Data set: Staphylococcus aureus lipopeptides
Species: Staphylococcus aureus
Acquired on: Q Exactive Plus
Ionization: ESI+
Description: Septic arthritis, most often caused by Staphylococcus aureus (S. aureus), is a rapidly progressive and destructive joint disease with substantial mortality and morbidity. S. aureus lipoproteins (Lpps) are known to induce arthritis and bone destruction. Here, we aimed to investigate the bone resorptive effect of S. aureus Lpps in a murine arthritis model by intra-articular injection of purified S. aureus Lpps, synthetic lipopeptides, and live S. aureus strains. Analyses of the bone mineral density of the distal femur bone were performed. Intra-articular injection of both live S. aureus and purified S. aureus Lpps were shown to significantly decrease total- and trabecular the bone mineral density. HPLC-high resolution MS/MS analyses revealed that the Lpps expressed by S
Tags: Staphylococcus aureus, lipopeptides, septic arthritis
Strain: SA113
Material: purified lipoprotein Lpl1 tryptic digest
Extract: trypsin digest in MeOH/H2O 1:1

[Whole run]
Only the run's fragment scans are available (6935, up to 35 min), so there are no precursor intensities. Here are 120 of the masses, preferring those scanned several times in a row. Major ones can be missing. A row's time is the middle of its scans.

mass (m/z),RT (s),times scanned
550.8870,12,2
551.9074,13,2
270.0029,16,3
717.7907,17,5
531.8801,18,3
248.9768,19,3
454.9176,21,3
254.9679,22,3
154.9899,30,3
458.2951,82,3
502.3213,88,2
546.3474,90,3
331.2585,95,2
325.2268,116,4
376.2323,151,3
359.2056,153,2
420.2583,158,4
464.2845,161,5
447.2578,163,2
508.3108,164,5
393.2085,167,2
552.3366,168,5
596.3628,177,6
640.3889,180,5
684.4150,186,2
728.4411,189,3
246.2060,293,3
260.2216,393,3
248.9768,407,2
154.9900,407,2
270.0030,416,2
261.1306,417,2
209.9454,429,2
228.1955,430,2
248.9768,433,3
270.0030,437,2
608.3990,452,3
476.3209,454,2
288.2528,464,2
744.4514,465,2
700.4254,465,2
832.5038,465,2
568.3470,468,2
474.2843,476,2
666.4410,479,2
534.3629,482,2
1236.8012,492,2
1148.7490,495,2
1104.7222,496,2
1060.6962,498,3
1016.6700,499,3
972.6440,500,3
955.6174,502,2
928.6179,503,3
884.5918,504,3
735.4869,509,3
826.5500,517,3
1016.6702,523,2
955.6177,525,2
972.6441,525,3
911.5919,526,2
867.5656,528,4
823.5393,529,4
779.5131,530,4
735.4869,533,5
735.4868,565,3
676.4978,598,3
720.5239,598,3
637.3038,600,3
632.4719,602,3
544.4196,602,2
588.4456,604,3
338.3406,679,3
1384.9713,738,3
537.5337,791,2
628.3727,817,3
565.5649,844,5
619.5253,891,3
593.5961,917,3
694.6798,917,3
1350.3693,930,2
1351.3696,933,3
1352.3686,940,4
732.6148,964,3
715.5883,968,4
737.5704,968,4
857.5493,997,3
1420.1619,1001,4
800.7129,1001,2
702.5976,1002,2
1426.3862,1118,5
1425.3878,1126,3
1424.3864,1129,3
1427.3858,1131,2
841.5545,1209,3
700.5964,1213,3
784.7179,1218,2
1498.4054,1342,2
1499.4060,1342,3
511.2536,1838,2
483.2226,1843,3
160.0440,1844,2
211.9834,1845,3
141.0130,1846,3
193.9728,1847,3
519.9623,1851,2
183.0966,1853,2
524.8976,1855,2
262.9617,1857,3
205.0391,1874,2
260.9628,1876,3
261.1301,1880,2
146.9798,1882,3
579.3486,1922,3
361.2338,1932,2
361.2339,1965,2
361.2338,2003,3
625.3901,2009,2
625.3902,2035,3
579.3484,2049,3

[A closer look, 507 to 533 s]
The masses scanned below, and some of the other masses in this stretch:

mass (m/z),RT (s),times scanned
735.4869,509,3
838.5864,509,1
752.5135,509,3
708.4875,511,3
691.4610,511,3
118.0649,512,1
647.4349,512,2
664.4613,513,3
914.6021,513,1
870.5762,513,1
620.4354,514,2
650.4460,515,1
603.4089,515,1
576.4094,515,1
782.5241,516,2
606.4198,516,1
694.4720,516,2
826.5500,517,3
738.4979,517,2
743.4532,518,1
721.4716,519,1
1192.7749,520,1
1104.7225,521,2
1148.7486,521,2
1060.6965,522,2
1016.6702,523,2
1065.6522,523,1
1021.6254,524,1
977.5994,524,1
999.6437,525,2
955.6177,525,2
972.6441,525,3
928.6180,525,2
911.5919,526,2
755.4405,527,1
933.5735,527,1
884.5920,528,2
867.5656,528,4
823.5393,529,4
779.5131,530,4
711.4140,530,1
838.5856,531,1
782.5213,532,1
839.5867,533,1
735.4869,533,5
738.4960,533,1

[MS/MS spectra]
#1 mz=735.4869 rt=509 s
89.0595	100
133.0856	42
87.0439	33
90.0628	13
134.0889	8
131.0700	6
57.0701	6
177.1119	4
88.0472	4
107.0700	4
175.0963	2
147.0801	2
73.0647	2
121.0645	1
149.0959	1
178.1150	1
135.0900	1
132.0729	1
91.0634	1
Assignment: Assigned product ions: 133.0856 C6H13O3+, 89.0595 C4H9O2+, 87.0439 C4H7O2+. Best ion formula, uncertain: C38H71O13+. (p = 0.87)

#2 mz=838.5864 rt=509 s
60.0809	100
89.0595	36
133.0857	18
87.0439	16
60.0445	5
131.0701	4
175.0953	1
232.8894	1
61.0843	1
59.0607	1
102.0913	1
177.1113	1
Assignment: Fragments with one fitting formula: 133.0857 C6H13O3+, 89.0595 C4H9O2+, 87.0439 C4H7O2+, 60.0809 C3H10N+. Often a marker: 133.0857 (polyethylene glycol unit), 89.0595 (polyethylene glycol unit); isomers are possible. Formula: undetermined. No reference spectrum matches.

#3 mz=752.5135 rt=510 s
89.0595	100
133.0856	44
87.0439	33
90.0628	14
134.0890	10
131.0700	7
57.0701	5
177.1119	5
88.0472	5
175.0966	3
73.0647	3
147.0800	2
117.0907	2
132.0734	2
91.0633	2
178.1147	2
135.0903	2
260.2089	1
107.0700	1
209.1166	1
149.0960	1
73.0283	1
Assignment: Fragments: 177.1119 C8H17O4+, 133.0856 C6H13O3+, 131.0700 C6H11O3+, 89.0595 C4H9O2+, 87.0439 C4H7O2+, 57.0701 C4H9+. Likely CC(C)(C)CC(C)(C)c1ccc(OCCOCCOCCOCCOCCOCCOCCOCCOCCOCCOCCOCCO)cc1 (C38H70O13, [M+NH4]+). (p = 0.72). Likely class: Benzene and substituted derivatives.
Candidates for C38H70O13 [M+NH4]+, with the chance of each:
  72% CC(C)(C)CC(C)(C)c1ccc(OCCOCCOCCOCCOCCOCCOCCOCCOCCOCCOCCOCCO)cc1
  4% CCCCCCCCc1ccc(OCCOCCOCCOCCOCCOCCOCCOCCOCCOCCOCCOCCO)cc1
  24% other

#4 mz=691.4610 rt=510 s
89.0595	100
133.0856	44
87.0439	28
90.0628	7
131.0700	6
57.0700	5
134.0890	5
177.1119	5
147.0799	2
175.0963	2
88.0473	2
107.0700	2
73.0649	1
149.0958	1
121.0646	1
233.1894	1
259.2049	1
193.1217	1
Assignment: Assigned product ions: 133.0856 C6H13O3+, 89.0595 C4H9O2+. [M+H]+ of C36H66O12; best candidate, uncertain: Octoxynol-11, CC(C)(C)CC(C)(C)c1ccc(OCCOCCOCCOCCOCCOCCOCCOCCOCCOCCOCCO)cc1. (p = 0.50). Likely class: Benzene and substituted derivatives.
Candidates for C36H66O12 [M+H]+, with the chance of each:
  50% Octoxynol-11, CC(C)(C)CC(C)(C)c1ccc(OCCOCCOCCOCCOCCOCCOCCOCCOCCOCCOCCO)cc1
  5% CCCCCCCCc1ccc(OCCOCCOCCOCCOCCOCCOCCOCCOCCOCCOCCO)cc1
  45% other

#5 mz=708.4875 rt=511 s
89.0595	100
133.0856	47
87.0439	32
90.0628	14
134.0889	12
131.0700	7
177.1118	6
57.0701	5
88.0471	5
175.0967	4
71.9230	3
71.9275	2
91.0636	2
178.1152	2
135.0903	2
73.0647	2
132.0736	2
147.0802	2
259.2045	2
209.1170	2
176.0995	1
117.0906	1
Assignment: Assigned product ions: 133.0856 C6H13O3+, 131.0700 C6H11O3+, 89.0595 C4H9O2+, 87.0439 C4H7O2+. Likely Octoxynol-11, CC(C)(C)CC(C)(C)c1ccc(OCCOCCOCCOCCOCCOCCOCCOCCOCCOCCOCCO)cc1 (C36H66O12, [M+NH4]+). (p = 0.72). Likely class: Benzene and substituted derivatives.
Candidates for C36H66O12 [M+NH4]+, with the chance of each:
  72% Octoxynol-11, CC(C)(C)CC(C)(C)c1ccc(OCCOCCOCCOCCOCCOCCOCCOCCOCCOCCOCCO)cc1
  3% CCCCCCCCc1ccc(OCCOCCOCCOCCOCCOCCOCCOCCOCCOCCOCCO)cc1
  25% other

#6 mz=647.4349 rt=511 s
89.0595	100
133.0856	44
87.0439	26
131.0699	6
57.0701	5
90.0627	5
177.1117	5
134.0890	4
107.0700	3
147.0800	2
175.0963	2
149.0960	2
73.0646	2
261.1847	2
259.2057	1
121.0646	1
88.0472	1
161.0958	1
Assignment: Fragment formulas: 133.0856 C6H13O3+, 131.0699 C6H11O3+, 89.0595 C4H9O2+, 87.0439 C4H7O2+. The ion is C34H63O11+. (p = 0.93)

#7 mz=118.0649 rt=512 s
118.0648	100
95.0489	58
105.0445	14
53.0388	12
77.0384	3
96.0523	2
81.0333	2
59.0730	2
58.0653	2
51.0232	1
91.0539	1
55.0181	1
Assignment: Fragments: 77.0384 C6H5+, 53.0388 C4H5+. Best ion formula, uncertain: C8H8N+.

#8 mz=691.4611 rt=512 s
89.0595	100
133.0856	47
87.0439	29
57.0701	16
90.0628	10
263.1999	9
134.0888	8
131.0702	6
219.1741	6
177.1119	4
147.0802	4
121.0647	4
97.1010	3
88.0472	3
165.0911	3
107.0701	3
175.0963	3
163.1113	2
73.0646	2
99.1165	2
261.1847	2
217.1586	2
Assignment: Fragment formulas: 133.0856 C6H13O3+, 89.0595 C4H9O2+, 87.0439 C4H7O2+. The ion is C36H67O12+. (p = 0.92) Likely class: Benzene and substituted derivatives.

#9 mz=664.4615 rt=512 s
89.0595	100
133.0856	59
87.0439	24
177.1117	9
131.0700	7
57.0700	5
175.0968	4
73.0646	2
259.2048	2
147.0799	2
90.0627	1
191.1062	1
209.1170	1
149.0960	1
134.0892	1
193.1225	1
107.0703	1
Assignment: Peaks explained: 177.1117 C8H17O4+, 133.0856 C6H13O3+, 89.0595 C4H9O2+, 87.0439 C4H7O2+. C34H66NO11+; most likely C34H62O11 as [M+NH4]+. No structure assigned. (p = 0.94).
Candidates for C34H62O11 [M+NH4]+, with the chance of each:
  48% Oxtoxynol-10, CC(C)(C)CC(C)(C)c1ccc(OCCOCCOCCOCCOCCOCCOCCOCCOCCOCCO)cc1
  10% CCCCCCCCc1ccc(OCCOCCOCCOCCOCCOCCOCCOCCOCCOCCO)cc1
  42% other

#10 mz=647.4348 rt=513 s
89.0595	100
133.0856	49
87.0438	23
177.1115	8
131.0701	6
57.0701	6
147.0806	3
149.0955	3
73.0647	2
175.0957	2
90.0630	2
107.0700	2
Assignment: Fragment formulas: 133.0856 C6H13O3+, 89.0595 C4H9O2+, 87.0438 C4H7O2+. The ion is C34H63O11+. (p = 0.93)

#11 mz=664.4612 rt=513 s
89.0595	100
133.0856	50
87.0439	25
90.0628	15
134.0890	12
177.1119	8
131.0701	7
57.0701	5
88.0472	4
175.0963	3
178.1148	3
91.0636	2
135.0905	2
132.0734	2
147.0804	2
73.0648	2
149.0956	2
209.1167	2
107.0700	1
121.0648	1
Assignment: Assigned ions: 177.1119 C8H17O4+, 133.0856 C6H13O3+, 89.0595 C4H9O2+, 87.0439 C4H7O2+. [M+NH4]+ of C34H62O11; best candidate, uncertain: Oxtoxynol-10, CC(C)(C)CC(C)(C)c1ccc(OCCOCCOCCOCCOCCOCCOCCOCCOCCOCCO)cc1. (p = 0.63). Likely class: Benzene and substituted derivatives.
Candidates for C34H62O11 [M+NH4]+, with the chance of each:
  63% Oxtoxynol-10, CC(C)(C)CC(C)(C)c1ccc(OCCOCCOCCOCCOCCOCCOCCOCCOCCOCCO)cc1
  5% CCOC(COCCOCCOCCOCCOCCOCCOCCOCCO)Oc1ccc(C(C)(C)CC(C)(C)C)cc1
  3% CC(C)(C)CC(C)(C)c1ccccc1OCCOCCOCCOCCOCCOCCOCCOCCOCCOCCO
  29% other

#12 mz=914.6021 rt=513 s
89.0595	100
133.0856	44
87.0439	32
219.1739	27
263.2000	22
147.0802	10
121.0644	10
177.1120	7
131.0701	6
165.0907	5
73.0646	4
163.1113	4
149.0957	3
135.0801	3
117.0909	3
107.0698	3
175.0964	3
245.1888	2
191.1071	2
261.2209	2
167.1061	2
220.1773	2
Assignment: Fragments with one fitting formula: 133.0856 C6H13O3+, 131.0701 C6H11O3+, 121.0644 C8H9O+, 89.0595 C4H9O2+, 87.0439 C4H7O2+. Often a marker: 133.0856 (polyethylene glycol unit), 89.0595 (polyethylene glycol unit); isomers are possible. Formula: undetermined. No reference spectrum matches.

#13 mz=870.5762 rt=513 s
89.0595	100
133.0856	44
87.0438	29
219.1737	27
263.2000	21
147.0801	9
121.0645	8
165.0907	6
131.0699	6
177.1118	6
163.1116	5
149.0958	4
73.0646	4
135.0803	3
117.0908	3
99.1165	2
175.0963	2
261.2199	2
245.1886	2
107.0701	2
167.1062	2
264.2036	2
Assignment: Fragments with one fitting formula: 165.0907 C10H13O2+, 133.0856 C6H13O3+, 121.0645 C8H9O+, 89.0595 C4H9O2+, 87.0438 C4H7O2+. Often a marker: 133.0856 (polyethylene glycol unit), 89.0595 (polyethylene glycol unit); isomers are possible. Formula: undetermined. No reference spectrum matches.

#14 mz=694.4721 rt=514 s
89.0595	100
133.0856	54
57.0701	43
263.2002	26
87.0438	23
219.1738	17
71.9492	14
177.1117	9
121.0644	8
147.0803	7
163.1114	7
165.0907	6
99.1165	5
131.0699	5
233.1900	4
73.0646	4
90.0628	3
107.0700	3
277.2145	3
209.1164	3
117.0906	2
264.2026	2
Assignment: Assigned product ions: 133.0856 C6H13O3+, 89.0595 C4H9O2+, 57.0701 C4H9+. C35H68NO12+; most likely C35H64O12 as [M+NH4]+. No structure assigned. (p = 0.97)

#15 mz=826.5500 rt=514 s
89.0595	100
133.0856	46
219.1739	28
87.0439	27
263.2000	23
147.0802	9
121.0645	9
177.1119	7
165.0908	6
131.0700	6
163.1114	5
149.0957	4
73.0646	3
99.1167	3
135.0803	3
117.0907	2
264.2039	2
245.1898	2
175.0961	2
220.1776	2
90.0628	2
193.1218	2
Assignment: Assigned product ions: 219.1739 C15H23O+, 133.0856 C6H13O3+, 89.0595 C4H9O2+, 87.0439 C4H7O2+. C41H80NO15+; most likely C41H76O15 as [M+NH4]+. No structure assigned. (p = 0.93)

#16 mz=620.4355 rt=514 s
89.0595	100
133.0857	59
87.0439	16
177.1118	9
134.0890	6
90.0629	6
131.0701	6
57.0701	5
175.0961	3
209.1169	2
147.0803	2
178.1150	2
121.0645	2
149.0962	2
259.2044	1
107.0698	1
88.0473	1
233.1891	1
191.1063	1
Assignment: Assigned product ions: 133.0857 C6H13O3+, 89.0595 C4H9O2+. C32H62NO10+; most likely C32H58O10 as [M+NH4]+. No structure assigned. (p = 0.94).
Candidates for C32H58O10 [M+NH4]+, with the chance of each:
  48% Igepal CA, CC(C)(C)CC(C)(C)c1ccc(OCCOCCOCCOCCOCCOCCOCCOCCOCCO)cc1
  10% CCCCCCCCc1ccc(OCCOCCOCCOCCOCCOCCOCCOCCOCCO)cc1
  42% other

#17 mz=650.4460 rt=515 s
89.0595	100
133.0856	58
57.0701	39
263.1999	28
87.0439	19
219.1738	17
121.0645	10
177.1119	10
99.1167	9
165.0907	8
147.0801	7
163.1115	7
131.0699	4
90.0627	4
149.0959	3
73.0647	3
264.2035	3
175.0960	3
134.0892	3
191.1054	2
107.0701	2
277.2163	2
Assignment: Fragments: 263.1999 C17H27O2+, 133.0856 C6H13O3+, 89.0595 C4H9O2+, 57.0701 C4H9+. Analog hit: Nonoxynol-9 | CCCCCCCCCc1ccc(OCCOCCOCCOCCOCCOCCOCCOCCOCCO)cc1 | [M+NH4]+ | delta +15.9949 | +O. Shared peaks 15, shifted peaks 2. That gives C33H60O11 ([M+NH4]+). The scaffold is a hypothesis.

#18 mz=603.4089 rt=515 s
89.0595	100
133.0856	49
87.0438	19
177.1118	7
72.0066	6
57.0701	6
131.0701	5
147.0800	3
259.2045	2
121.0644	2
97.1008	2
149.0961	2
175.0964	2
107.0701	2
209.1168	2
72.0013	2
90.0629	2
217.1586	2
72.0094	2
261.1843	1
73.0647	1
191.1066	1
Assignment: Fragment formulas: 177.1118 C8H17O4+, 133.0856 C6H13O3+, 89.0595 C4H9O2+, 87.0438 C4H7O2+. [M+H]+ of C32H58O10; best candidate, uncertain: Igepal CA, CC(C)(C)CC(C)(C)c1ccc(OCCOCCOCCOCCOCCOCCOCCOCCOCCO)cc1. (p = 0.55). Likely class: Benzene and substituted derivatives.
Candidates for C32H58O10 [M+H]+, with the chance of each:
  55% Igepal CA, CC(C)(C)CC(C)(C)c1ccc(OCCOCCOCCOCCOCCOCCOCCOCCOCCO)cc1
  45% other

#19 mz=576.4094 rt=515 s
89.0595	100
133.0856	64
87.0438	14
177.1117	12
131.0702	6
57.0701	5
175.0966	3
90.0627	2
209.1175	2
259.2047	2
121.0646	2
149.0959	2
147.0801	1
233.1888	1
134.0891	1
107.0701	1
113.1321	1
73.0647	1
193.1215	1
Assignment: Fragments: 177.1117 C8H17O4+, 133.0856 C6H13O3+, 131.0702 C6H11O3+, 89.0595 C4H9O2+, 87.0438 C4H7O2+, 57.0701 C4H9+. [M+NH4]+ of C30H54O9; a weak lead is Anapoe-X-114, CC(C)(C)CC(C)(C)c1ccc(OCCOCCOCCOCCOCCOCCOCCOCCO)cc1 or something close to it. (p = 0.52).
Candidates for C30H54O9 [M+NH4]+, with the chance of each:
  37% Anapoe-X-114, CC(C)(C)CC(C)(C)c1ccc(OCCOCCOCCOCCOCCOCCOCCOCCO)cc1
  11% CCCCCCCCc1ccc(OCCOCCOCCOCCOCCOCCOCCOCCO)cc1
  52% other

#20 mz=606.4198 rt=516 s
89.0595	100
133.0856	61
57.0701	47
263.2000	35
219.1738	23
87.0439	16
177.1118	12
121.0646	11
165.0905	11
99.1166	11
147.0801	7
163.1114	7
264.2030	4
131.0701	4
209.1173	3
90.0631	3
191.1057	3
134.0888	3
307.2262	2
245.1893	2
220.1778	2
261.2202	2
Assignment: Fragments: 133.0856 C6H13O3+, 89.0595 C4H9O2+. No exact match. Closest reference: Nonoxynol-9, CCCCCCCCCc1ccc(OCCOCCOCCOCCOCCOCCOCCOCCOCCO)cc1 ([M+NH4]+ 634.4525), shifted by -28.0313 (-C2H4). 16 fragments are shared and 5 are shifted. Ion C31H60NO10+, neutral C31H56O10. The scaffold is a hypothesis.

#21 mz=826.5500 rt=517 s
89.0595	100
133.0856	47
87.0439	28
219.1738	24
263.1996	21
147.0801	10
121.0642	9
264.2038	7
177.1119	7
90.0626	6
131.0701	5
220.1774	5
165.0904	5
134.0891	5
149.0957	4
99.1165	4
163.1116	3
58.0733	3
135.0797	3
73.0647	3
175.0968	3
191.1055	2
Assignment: Peaks explained: 133.0856 C6H13O3+, 89.0595 C4H9O2+, 87.0439 C4H7O2+. C41H80NO15+; most likely C41H76O15 as [M+NH4]+. No structure assigned. (p = 0.92)

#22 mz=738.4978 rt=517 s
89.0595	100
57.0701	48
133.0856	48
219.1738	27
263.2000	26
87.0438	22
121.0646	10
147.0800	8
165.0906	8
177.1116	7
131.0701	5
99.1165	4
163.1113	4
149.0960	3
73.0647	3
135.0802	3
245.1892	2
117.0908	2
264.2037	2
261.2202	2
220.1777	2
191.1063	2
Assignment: Fragments: 263.2000 C17H27O2+, 219.1738 C15H23O+, 133.0856 C6H13O3+, 89.0595 C4H9O2+, 87.0438 C4H7O2+, 57.0701 C4H9+. C37H72NO13+; most likely C37H68O13 as [M+NH4]+. No structure assigned. (p = 0.96)

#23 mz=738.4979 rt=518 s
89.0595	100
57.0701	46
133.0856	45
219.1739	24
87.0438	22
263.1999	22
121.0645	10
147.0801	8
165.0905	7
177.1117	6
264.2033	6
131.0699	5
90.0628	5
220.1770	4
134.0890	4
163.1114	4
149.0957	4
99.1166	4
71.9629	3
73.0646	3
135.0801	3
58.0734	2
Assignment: Peaks explained: 89.0595 C4H9O2+, 57.0701 C4H9+. C37H72NO13+; most likely C37H68O13 as [M+NH4]+. No structure assigned. (p = 0.96)

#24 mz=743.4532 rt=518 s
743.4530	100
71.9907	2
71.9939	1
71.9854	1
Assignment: Elutes with scan 22, and the two masses fit one molecule, C37H68O13, as [M+NH4]+ there and [M+Na]+ here. The ion is then C37H68NaO13+.

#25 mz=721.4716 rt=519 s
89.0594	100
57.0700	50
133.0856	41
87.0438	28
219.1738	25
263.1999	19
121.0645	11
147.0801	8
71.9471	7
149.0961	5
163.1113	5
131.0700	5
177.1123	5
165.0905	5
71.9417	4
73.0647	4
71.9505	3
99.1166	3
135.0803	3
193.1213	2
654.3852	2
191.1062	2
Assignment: Comes out with scan 22, and the two masses fit one molecule, C37H68O13, as [M+NH4]+ there and [M+H]+ here. That would make the ion C37H69O13+.

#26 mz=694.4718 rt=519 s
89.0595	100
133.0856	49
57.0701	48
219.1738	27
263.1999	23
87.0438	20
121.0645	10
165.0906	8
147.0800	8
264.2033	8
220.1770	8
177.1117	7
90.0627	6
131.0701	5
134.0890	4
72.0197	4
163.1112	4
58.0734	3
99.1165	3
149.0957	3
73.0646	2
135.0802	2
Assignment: Fragment formulas: 263.1999 C17H27O2+, 219.1738 C15H23O+, 133.0856 C6H13O3+, 89.0595 C4H9O2+, 87.0438 C4H7O2+, 57.0701 C4H9+. C35H68NO12+; most likely C35H64O12 as [M+NH4]+. No structure assigned. (p = 0.97)

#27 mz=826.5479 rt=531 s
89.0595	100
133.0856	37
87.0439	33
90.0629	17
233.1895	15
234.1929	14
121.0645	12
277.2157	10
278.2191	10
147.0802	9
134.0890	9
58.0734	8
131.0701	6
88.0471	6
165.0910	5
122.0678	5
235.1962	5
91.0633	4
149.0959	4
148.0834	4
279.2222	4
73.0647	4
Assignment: Fragments with one fitting formula: 133.0856 C6H13O3+, 131.0701 C6H11O3+, 121.0645 C8H9O+, 89.0595 C4H9O2+, 87.0439 C4H7O2+. Often a marker: 133.0856 (polyethylene glycol unit), 89.0595 (polyethylene glycol unit); isomers are possible. Formula: undetermined. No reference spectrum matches.

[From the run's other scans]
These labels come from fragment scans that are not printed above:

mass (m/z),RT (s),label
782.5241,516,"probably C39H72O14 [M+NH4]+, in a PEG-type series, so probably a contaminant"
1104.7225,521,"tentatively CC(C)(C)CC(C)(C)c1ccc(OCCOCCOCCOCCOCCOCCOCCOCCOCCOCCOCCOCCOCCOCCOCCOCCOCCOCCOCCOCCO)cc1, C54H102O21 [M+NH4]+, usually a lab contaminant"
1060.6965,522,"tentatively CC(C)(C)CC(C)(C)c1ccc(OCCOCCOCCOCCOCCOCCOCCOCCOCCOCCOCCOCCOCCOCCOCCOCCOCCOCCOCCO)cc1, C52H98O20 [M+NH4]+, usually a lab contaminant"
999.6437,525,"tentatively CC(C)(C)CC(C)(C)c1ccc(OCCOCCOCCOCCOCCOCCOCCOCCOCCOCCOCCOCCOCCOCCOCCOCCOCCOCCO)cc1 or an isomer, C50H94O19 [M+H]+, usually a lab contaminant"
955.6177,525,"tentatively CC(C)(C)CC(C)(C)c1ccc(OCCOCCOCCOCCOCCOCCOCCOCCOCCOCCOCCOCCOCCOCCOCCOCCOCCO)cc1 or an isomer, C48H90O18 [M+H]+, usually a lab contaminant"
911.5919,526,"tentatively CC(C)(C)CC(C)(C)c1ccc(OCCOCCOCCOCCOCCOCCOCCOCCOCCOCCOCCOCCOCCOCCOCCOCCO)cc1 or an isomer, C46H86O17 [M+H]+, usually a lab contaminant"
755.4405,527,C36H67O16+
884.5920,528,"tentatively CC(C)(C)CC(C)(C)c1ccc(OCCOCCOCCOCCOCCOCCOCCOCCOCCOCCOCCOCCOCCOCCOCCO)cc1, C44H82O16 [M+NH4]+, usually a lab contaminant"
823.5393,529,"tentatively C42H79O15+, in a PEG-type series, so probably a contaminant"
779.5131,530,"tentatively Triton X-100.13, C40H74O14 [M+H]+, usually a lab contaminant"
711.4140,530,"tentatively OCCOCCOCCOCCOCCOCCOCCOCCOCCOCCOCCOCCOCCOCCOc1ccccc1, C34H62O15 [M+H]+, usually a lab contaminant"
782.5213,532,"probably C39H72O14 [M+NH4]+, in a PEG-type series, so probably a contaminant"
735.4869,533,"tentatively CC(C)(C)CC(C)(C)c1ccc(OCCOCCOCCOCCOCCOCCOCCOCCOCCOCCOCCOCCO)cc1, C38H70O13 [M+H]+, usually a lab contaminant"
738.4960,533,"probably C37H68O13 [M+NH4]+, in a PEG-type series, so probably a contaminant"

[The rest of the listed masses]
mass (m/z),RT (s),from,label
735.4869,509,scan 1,"tentatively C38H71O13+, in a PEG-type series, so probably a contaminant"
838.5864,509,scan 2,not assigned
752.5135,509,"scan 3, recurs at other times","likely CC(C)(C)CC(C)(C)c1ccc(OCCOCCOCCOCCOCCOCCOCCOCCOCCOCCOCCOCCO)cc1, C38H70O13 [M+NH4]+, usually a lab contaminant (perhaps background, or a peak's tail)"
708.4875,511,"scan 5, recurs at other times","likely Octoxynol-11, C36H66O12 [M+NH4]+, usually a lab contaminant (perhaps background, or a peak's tail)"
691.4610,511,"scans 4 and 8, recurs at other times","tentatively Octoxynol-11, C36H66O12 [M+H]+, usually a lab contaminant (perhaps background, or a peak's tail)"
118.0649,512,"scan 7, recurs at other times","tentatively C8H8N+ (perhaps background, or a peak's tail)"
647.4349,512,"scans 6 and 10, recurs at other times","C34H63O11+ (perhaps background, or a peak's tail)"
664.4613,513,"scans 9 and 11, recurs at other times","tentatively Oxtoxynol-10, C34H62O11 [M+NH4]+, usually a lab contaminant (perhaps background, or a peak's tail)"
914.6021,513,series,"probably an ethoxylated polymer, in a series 44.026 Da apart in neutral mass"
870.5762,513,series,"probably an ethoxylated polymer, in a series 44.026 Da apart in neutral mass"
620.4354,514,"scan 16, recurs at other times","probably C32H58O10 [M+NH4]+ (perhaps background, or a peak's tail)"
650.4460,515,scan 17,"probably C33H60O11 [M+NH4]+, in a PEG-type series, so probably a contaminant"
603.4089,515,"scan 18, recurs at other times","tentatively Igepal CA, C32H58O10 [M+H]+, usually a lab contaminant (perhaps background, or a peak's tail)"
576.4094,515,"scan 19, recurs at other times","tentatively Anapoe-X-114 or an isomer, C30H54O9 [M+NH4]+, usually a lab contaminant (perhaps background, or a peak's tail)"
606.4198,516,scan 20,"probably C31H56O10 [M+NH4]+, in a PEG-type series, so probably a contaminant"
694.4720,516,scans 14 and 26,"probably C35H64O12 [M+NH4]+, in a PEG-type series, so probably a contaminant"
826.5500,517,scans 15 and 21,"probably C41H76O15 [M+NH4]+, in a PEG-type series, so probably a contaminant"
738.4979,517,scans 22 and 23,"probably C37H68O13 [M+NH4]+, in a PEG-type series, so probably a contaminant"
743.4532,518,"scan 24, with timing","probably [M+Na]+ of the molecule that gives 738.4979 (C37H68O13), in a PEG-type series, so probably a contaminant"
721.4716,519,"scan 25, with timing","probably [M+H]+ of the molecule that gives 738.4979 (C37H68O13), in a PEG-type series, so probably a contaminant"
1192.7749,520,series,"probably an ethoxylated polymer, in a series 44.026 Da apart in neutral mass"
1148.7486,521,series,"probably an ethoxylated polymer, in a series 44.026 Da apart in neutral mass"
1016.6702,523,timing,"probably [M+NH4]+ of the molecule that gives 999.6437 (C50H94O19), usually a lab contaminant"
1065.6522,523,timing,"probably [M+Na]+ of the molecule that gives 1060.6965 (C52H98O20), usually a lab contaminant"
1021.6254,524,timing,"probably [M+Na]+ of the molecule that gives 999.6437 (C50H94O19), usually a lab contaminant"
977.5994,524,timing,"probably [M+Na]+ of the molecule that gives 955.6177 (C48H90O18), usually a lab contaminant"
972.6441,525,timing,"probably [M+NH4]+ of the molecule that gives 955.6177 (C48H90O18), usually a lab contaminant"
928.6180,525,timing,"probably [M+NH4]+ of the molecule that gives 911.5919 (C46H86O17), usually a lab contaminant"
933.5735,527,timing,"probably [M+Na]+ of the molecule that gives 911.5919 (C46H86O17), usually a lab contaminant"
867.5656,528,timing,"probably [M+H]+ of the molecule that gives 884.5920 (C44H82O16), usually a lab contaminant"
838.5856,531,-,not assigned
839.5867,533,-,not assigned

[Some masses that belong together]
- At 517 s, 3 masses probably come from one molecule, C37H68O13, in a PEG-type series, so probably a contaminant: 738.4979 [M+NH4]+, 721.4716 [M+H]+ and 743.4532 [M+Na]+.
- At 522 s, 2 masses probably come from one molecule, tentatively CC(C)(C)CC(C)(C)c1ccc(OCCOCCOCCOCCOCCOCCOCCOCCOCCOCCOCCOCCOCCOCCOCCOCCOCCOCCOCCO)cc1 (C52H98O20), usually a lab contaminant: 1060.6965 [M+NH4]+ and 1065.6522 [M+Na]+.
- At 525 s, 3 masses probably come from one molecule, tentatively CC(C)(C)CC(C)(C)c1ccc(OCCOCCOCCOCCOCCOCCOCCOCCOCCOCCOCCOCCOCCOCCOCCOCCOCCOCCO)cc1 or an isomer (C50H94O19), usually a lab contaminant: 999.6437 [M+H]+, 1021.6254 [M+Na]+ and 1016.6702 [M+NH4]+.
- At 525 s, 3 masses probably come from one molecule, tentatively CC(C)(C)CC(C)(C)c1ccc(OCCOCCOCCOCCOCCOCCOCCOCCOCCOCCOCCOCCOCCOCCOCCOCCOCCO)cc1 or an isomer (C48H90O18), usually a lab contaminant: 955.6177 [M+H]+, 977.5994 [M+Na]+ and 972.6441 [M+NH4]+.
- At 526 s, 3 masses probably come from one molecule, tentatively CC(C)(C)CC(C)(C)c1ccc(OCCOCCOCCOCCOCCOCCOCCOCCOCCOCCOCCOCCOCCOCCOCCOCCO)cc1 or an isomer (C46H86O17), usually a lab contaminant: 911.5919 [M+H]+, 933.5735 [M+Na]+ and 928.6180 [M+NH4]+.
- At 528 s, 2 masses probably come from one molecule, tentatively CC(C)(C)CC(C)(C)c1ccc(OCCOCCOCCOCCOCCOCCOCCOCCOCCOCCOCCOCCOCCOCCOCCO)cc1 (C44H82O16), usually a lab contaminant: 884.5920 [M+NH4]+ and 867.5656 [M+H]+.